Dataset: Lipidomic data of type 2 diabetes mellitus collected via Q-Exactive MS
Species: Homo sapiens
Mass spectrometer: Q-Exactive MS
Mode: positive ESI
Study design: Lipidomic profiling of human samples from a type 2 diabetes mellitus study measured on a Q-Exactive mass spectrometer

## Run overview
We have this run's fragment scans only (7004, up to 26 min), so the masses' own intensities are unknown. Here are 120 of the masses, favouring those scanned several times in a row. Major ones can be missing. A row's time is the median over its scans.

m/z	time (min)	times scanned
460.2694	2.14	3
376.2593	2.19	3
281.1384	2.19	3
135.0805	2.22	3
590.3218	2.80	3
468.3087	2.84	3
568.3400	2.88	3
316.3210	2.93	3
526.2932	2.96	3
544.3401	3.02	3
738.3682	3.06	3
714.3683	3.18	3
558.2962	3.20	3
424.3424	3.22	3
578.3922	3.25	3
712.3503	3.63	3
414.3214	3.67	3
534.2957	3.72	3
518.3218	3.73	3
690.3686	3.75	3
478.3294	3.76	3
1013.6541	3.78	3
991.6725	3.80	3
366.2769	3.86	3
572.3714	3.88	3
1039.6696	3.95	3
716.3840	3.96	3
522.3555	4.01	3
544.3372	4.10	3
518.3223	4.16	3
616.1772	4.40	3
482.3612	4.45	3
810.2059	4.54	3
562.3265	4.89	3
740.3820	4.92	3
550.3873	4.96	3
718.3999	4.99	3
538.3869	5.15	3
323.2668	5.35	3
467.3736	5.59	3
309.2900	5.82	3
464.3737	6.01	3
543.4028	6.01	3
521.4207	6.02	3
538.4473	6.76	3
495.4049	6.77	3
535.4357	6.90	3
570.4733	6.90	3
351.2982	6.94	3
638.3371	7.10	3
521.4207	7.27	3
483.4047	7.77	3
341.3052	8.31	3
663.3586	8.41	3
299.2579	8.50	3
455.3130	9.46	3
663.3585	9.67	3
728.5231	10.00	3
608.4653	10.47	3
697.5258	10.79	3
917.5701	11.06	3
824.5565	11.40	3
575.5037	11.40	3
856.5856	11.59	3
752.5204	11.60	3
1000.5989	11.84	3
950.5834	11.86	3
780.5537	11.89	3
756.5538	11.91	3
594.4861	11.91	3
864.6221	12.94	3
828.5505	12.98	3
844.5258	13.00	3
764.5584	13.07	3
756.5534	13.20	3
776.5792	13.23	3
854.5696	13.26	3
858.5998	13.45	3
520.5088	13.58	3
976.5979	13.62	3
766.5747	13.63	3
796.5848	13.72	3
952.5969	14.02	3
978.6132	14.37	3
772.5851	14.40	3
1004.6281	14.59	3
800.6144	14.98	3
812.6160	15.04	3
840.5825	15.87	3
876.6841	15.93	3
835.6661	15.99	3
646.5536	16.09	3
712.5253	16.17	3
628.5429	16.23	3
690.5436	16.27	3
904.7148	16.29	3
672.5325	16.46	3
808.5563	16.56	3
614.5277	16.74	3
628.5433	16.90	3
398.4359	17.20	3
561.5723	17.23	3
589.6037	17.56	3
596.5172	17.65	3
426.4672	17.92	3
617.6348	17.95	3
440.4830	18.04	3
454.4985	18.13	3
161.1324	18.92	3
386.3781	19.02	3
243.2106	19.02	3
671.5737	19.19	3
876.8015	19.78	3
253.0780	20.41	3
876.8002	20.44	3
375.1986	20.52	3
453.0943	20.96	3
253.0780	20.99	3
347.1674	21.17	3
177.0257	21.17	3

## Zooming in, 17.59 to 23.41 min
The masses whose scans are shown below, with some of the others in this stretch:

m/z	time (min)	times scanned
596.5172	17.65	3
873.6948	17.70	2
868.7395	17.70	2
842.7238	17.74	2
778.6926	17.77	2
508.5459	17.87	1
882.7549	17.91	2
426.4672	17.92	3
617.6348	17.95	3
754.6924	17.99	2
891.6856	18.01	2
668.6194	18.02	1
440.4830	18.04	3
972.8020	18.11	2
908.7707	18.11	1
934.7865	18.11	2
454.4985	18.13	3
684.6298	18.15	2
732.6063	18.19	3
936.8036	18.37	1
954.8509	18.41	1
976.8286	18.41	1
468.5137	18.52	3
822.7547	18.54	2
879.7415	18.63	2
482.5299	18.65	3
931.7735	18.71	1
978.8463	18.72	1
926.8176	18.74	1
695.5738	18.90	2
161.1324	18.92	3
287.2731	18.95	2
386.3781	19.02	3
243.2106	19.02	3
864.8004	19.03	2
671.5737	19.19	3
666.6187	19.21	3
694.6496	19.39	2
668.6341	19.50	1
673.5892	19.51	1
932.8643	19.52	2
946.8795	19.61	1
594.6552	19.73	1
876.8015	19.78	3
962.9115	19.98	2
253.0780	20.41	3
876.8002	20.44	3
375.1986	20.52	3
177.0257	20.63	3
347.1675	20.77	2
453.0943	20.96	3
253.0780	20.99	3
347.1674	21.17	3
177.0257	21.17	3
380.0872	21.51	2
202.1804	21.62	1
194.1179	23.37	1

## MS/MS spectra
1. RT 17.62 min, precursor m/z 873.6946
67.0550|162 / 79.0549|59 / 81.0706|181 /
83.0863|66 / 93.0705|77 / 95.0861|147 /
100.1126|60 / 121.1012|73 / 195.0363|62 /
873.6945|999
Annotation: Tentative composition C55H94NaO6+.
Fragment ions: 67.0550 C5H7+ | 79.0549 C6H7+ | 81.0706 C6H9+ | 83.0863 C6H11+ | 93.0705 C7H9+ | 95.0861 C7H11+ | 121.1012 C9H13+ | 873.6945 precursor

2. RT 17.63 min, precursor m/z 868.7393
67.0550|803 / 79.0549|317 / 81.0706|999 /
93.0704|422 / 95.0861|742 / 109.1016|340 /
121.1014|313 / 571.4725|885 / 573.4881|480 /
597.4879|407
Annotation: Lipid: TG 52:6 (C55H94O6, [M+NH4]+).
Fragment ions: 67.0550 C5H7+ | 79.0549 C6H7+ | 81.0706 C6H9+ | 93.0704 C7H9+ | 95.0861 C7H11+ | 109.1016 C8H13+ | 121.1014 C9H13+ | 571.4725 C37H63O4+ | 573.4881 C37H65O4+ | 597.4879 C39H65O4+

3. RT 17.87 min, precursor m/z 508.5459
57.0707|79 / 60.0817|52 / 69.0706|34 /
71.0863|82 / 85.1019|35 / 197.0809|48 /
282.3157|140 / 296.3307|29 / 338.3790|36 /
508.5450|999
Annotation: Ion formula C34H70NO+; adduct and structure open.
Fragment ions: 57.0707 C4H9+ | 60.0817 C3H10N+ | 69.0706 C5H9+ | 71.0863 C5H11+ | 85.1019 C6H13+ | 282.3157 C19H40N+ | 338.3790 C23H48N+ | 508.5450 precursor

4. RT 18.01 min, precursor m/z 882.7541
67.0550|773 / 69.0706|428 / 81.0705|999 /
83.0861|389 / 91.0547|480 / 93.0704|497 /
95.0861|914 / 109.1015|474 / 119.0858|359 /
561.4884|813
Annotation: Ion formula C56H100NO6+; adduct and structure open. Class: Glycerolipids.
Fragment ions: 67.0550 C5H7+ | 69.0706 C5H9+ | 81.0705 C6H9+ | 83.0861 C6H11+ | 91.0547 C7H7+ | 93.0704 C7H9+ | 95.0861 C7H11+ | 109.1015 C8H13+ | 119.0858 C9H11+ | 561.4884 C36H65O4+

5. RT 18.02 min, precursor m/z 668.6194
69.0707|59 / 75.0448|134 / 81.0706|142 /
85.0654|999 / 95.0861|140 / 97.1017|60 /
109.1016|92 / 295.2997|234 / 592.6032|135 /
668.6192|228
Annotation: Tentative composition C41H82NO5+.
Fragment ions: 69.0707 C5H9+ | 75.0448 C3H7O2+ | 81.0706 C6H9+ | 85.0654 C5H9O+ | 95.0861 C7H11+ | 97.1017 C7H13+ | 109.1016 C8H13+ | 295.2997 C20H39O+ | 592.6032 C39H78NO2+ (loss of C2H4O3) | 668.6192 precursor

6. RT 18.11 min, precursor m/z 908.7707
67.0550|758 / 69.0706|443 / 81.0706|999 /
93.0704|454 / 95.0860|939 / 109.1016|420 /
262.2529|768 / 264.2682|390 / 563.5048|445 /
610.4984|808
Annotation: Ion formula C58H102NO6+; adduct and structure open. Class: Glycerolipids.
Fragment ions: 67.0550 C5H7+ | 69.0706 C5H9+ | 81.0706 C6H9+ | 93.0704 C7H9+ | 95.0860 C7H11+ | 109.1016 C8H13+ | 563.5048 C36H67O4+ | 610.4984 C40H66O4+•

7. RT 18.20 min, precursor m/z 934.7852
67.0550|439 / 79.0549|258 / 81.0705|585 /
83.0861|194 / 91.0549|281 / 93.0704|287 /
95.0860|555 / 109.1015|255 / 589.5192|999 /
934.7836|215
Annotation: C60H104NO6+; most likely C60H100O6 as [M+NH4]+. No structure assigned. Class: Glycerolipids.
Fragment ions: 67.0550 C5H7+ | 79.0549 C6H7+ | 81.0705 C6H9+ | 83.0861 C6H11+ | 91.0549 C7H7+ | 93.0704 C7H9+ | 95.0860 C7H11+ | 109.1015 C8H13+ | 589.5192 C38H69O4+ | 934.7836 precursor

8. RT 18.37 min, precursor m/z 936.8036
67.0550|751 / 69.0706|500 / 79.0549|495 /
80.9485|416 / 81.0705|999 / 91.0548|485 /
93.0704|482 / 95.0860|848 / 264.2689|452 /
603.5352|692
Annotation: Ion formula C60H106NO6+; adduct and structure open. Class: Glycerolipids.
Fragment ions: 67.0550 C5H7+ | 69.0706 C5H9+ | 79.0549 C6H7+ | 81.0705 C6H9+ | 91.0548 C7H7+ | 93.0704 C7H9+ | 95.0860 C7H11+ | 264.2689 C18H34N+ | 603.5352 C39H71O4+

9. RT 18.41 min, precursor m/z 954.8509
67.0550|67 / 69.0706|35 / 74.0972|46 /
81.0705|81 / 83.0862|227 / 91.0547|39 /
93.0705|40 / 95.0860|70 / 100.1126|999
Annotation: Ion formula C61H112NO6+; adduct and structure open.
Fragment ions: 67.0550 C5H7+ | 81.0705 C6H9+ | 83.0862 C6H11+ | 95.0860 C7H11+

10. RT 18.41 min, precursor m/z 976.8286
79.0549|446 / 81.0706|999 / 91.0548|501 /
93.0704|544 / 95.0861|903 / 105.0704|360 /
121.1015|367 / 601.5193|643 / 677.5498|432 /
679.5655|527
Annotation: C63H110NO6+; most likely C63H106O6 as [M+NH4]+. No structure assigned. Class: Glycerolipids.
Fragment ions: 79.0549 C6H7+ | 81.0706 C6H9+ | 91.0548 C7H7+ | 93.0704 C7H9+ | 95.0861 C7H11+ | 105.0704 C8H9+ | 121.1015 C9H13+ | 601.5193 C39H69O4+

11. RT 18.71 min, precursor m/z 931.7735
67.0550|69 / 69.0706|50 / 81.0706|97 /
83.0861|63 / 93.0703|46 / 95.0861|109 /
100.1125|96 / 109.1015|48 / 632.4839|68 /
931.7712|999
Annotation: Tentative composition C59H104NaO6+.
Fragment ions: 67.0550 C5H7+ | 69.0706 C5H9+ | 81.0706 C6H9+ | 83.0861 C6H11+ | 93.0703 C7H9+ | 95.0861 C7H11+ | 109.1015 C8H13+ | 931.7712 precursor

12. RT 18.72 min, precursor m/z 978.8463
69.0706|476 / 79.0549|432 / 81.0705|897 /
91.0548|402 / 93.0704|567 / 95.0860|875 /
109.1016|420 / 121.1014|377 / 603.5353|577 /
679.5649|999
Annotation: [M+NH4]+ of TG 60:7, C63H108O6 (rule-based lipid annotation).
Fragment ions: 69.0706 C5H9+ | 79.0549 C6H7+ | 81.0705 C6H9+ | 91.0548 C7H7+ | 93.0704 C7H9+ | 95.0860 C7H11+ | 109.1016 C8H13+ | 121.1014 C9H13+ | 603.5353 C39H71O4+

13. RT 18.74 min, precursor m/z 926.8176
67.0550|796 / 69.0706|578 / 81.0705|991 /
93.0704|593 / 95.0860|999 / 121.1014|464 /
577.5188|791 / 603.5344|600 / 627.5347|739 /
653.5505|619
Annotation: [M+NH4]+ of TG 56:5, C59H104O6 (rule-based lipid annotation). Only the total of carbons and double bonds is known.
Fragment ions: 67.0550 C5H7+ | 69.0706 C5H9+ | 81.0705 C6H9+ | 93.0704 C7H9+ | 95.0860 C7H11+ | 121.1014 C9H13+

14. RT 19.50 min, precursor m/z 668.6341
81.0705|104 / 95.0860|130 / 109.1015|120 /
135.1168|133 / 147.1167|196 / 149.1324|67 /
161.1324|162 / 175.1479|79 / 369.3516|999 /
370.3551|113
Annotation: [M+NH4]+ of CE 18:1, C45H78O2 (rule-based lipid annotation).
Fragment ions: 81.0705 C6H9+ | 95.0860 C7H11+ | 109.1015 C8H13+ | 135.1168 C10H15+ | 147.1167 C11H15+ | 149.1324 C11H17+ | 161.1324 C12H17+ | 175.1479 C13H19+

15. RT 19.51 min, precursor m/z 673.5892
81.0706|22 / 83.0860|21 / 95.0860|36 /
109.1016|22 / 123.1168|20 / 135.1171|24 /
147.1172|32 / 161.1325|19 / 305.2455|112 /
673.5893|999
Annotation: Elutes with scan 14, and together they fit one molecule, C45H78O2, as [M+NH4]+ there and [M+Na]+ here. So this ion is probably C45H78NaO2+.
Fragment ions: 81.0706 C6H9+ | 83.0860 C6H11+ | 95.0860 C7H11+ | 109.1016 C8H13+ | 123.1168 C9H15+ | 135.1171 C10H15+ | 147.1172 C11H15+ | 161.1325 C12H17+ | 305.2455 C18H34NaO2+ | 673.5893 precursor

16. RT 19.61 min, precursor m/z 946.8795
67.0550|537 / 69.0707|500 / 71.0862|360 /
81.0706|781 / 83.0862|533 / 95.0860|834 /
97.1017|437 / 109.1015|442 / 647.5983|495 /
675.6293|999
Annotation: Ion formula C60H116NO6+; adduct and structure open.
Fragment ions: 67.0550 C5H7+ | 69.0707 C5H9+ | 71.0862 C5H11+ | 81.0706 C6H9+ | 83.0862 C6H11+ | 95.0860 C7H11+ | 97.1017 C7H13+ | 109.1015 C8H13+ | 647.5983 C42H79O4+ | 675.6293 C44H83O4+

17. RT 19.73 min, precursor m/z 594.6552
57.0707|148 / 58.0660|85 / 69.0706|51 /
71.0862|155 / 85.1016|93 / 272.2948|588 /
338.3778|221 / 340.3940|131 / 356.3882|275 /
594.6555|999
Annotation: Ion formula C40H84NO+; adduct and structure open.
Fragment ions: 57.0707 C4H9+ | 58.0660 C3H8N+ | 69.0706 C5H9+ | 71.0862 C5H11+ | 85.1016 C6H13+ | 272.2948 C17H38NO+ | 340.3940 C23H50N+ | 594.6555 precursor

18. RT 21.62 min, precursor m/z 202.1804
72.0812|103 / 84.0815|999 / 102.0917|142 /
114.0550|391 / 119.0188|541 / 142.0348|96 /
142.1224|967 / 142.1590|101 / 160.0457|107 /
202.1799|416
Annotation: C11H24NO2+; most likely C11H23NO2 as [M+H]+. No structure assigned.
Fragment ions: 72.0812 C4H10N+ | 84.0815 C5H10N+ | 102.0917 C5H12NO+ | 142.1224 C8H16NO+ (loss of C3H8O) | 142.1590 C9H20N+ (loss of C2H4O2) | 202.1799 precursor

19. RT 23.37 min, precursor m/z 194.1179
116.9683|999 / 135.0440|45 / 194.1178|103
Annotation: Tentative composition C11H16NO2+. Much of the strong signal is not assigned to this ion.

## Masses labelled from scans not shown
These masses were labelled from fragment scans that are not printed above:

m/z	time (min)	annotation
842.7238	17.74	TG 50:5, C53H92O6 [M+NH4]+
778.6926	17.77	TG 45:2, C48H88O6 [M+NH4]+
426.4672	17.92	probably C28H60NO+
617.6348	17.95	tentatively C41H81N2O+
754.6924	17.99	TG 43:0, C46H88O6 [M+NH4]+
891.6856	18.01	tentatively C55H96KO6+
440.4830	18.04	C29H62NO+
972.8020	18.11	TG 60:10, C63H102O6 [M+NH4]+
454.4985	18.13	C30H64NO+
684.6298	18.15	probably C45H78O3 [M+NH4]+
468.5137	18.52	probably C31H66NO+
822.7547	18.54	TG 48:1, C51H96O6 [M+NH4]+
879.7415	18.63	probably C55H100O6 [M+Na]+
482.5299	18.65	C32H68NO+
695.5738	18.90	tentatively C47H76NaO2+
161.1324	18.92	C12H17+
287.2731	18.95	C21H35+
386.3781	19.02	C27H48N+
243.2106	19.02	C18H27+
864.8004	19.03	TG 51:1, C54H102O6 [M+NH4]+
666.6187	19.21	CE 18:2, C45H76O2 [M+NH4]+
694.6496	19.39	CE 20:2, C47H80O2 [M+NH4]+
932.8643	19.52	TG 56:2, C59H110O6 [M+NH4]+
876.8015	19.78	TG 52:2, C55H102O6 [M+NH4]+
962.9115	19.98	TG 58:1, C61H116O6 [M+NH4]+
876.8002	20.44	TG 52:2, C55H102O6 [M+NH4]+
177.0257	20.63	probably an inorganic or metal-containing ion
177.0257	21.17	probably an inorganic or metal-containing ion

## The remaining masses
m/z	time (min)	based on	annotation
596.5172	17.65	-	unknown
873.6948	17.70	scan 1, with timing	probably [M+Na]+ of the molecule that gives 868.7395 (TG 52:6)
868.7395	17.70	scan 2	TG 52:6, C55H94O6 [M+NH4]+
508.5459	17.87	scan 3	C34H70NO+
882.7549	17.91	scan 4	C56H100NO6+
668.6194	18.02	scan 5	tentatively C41H82NO5+
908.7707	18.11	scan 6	C58H102NO6+
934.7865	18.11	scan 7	probably C60H100O6 [M+NH4]+
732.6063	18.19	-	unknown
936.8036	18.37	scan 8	C60H106NO6+
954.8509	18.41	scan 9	C61H112NO6+
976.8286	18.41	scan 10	probably C63H106O6 [M+NH4]+
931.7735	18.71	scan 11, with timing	probably [M+Na]+ of the molecule that gives 926.8176 (TG 56:5)
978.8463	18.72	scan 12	TG 60:7, C63H108O6 [M+NH4]+
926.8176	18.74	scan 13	TG 56:5, C59H104O6 [M+NH4]+
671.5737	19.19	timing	probably [M+Na]+ of the molecule that gives 666.6187 (CE 18:2)
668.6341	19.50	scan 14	CE 18:1, C45H78O2 [M+NH4]+
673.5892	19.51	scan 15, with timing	probably [M+Na]+ of the molecule that gives 668.6341 (CE 18:1)
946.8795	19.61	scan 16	C60H116NO6+
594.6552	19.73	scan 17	C40H84NO+
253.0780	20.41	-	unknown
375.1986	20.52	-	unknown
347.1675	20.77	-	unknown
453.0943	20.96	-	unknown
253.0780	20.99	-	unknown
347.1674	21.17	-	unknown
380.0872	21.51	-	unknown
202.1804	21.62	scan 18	probably C11H23NO2 [M+H]+
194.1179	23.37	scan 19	tentatively C11H16NO2+ (the spectrum may be mixed)

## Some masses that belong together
- At 17.70 min, 2 masses probably come from one molecule, TG 52:6 (C55H94O6): 868.7395 [M+NH4]+ and 873.6948 [M+Na]+.
- At 18.74 min, 2 masses probably come from one molecule, TG 56:5 (C59H104O6): 926.8176 [M+NH4]+ and 931.7735 [M+Na]+.
- At 19.21 min, 2 masses probably come from one molecule, CE 18:2 (C45H76O2): 666.6187 [M+NH4]+ and 671.5737 [M+Na]+.
- At 19.50 min, 2 masses probably come from one molecule, CE 18:1 (C45H78O2): 668.6341 [M+NH4]+ and 673.5892 [M+Na]+.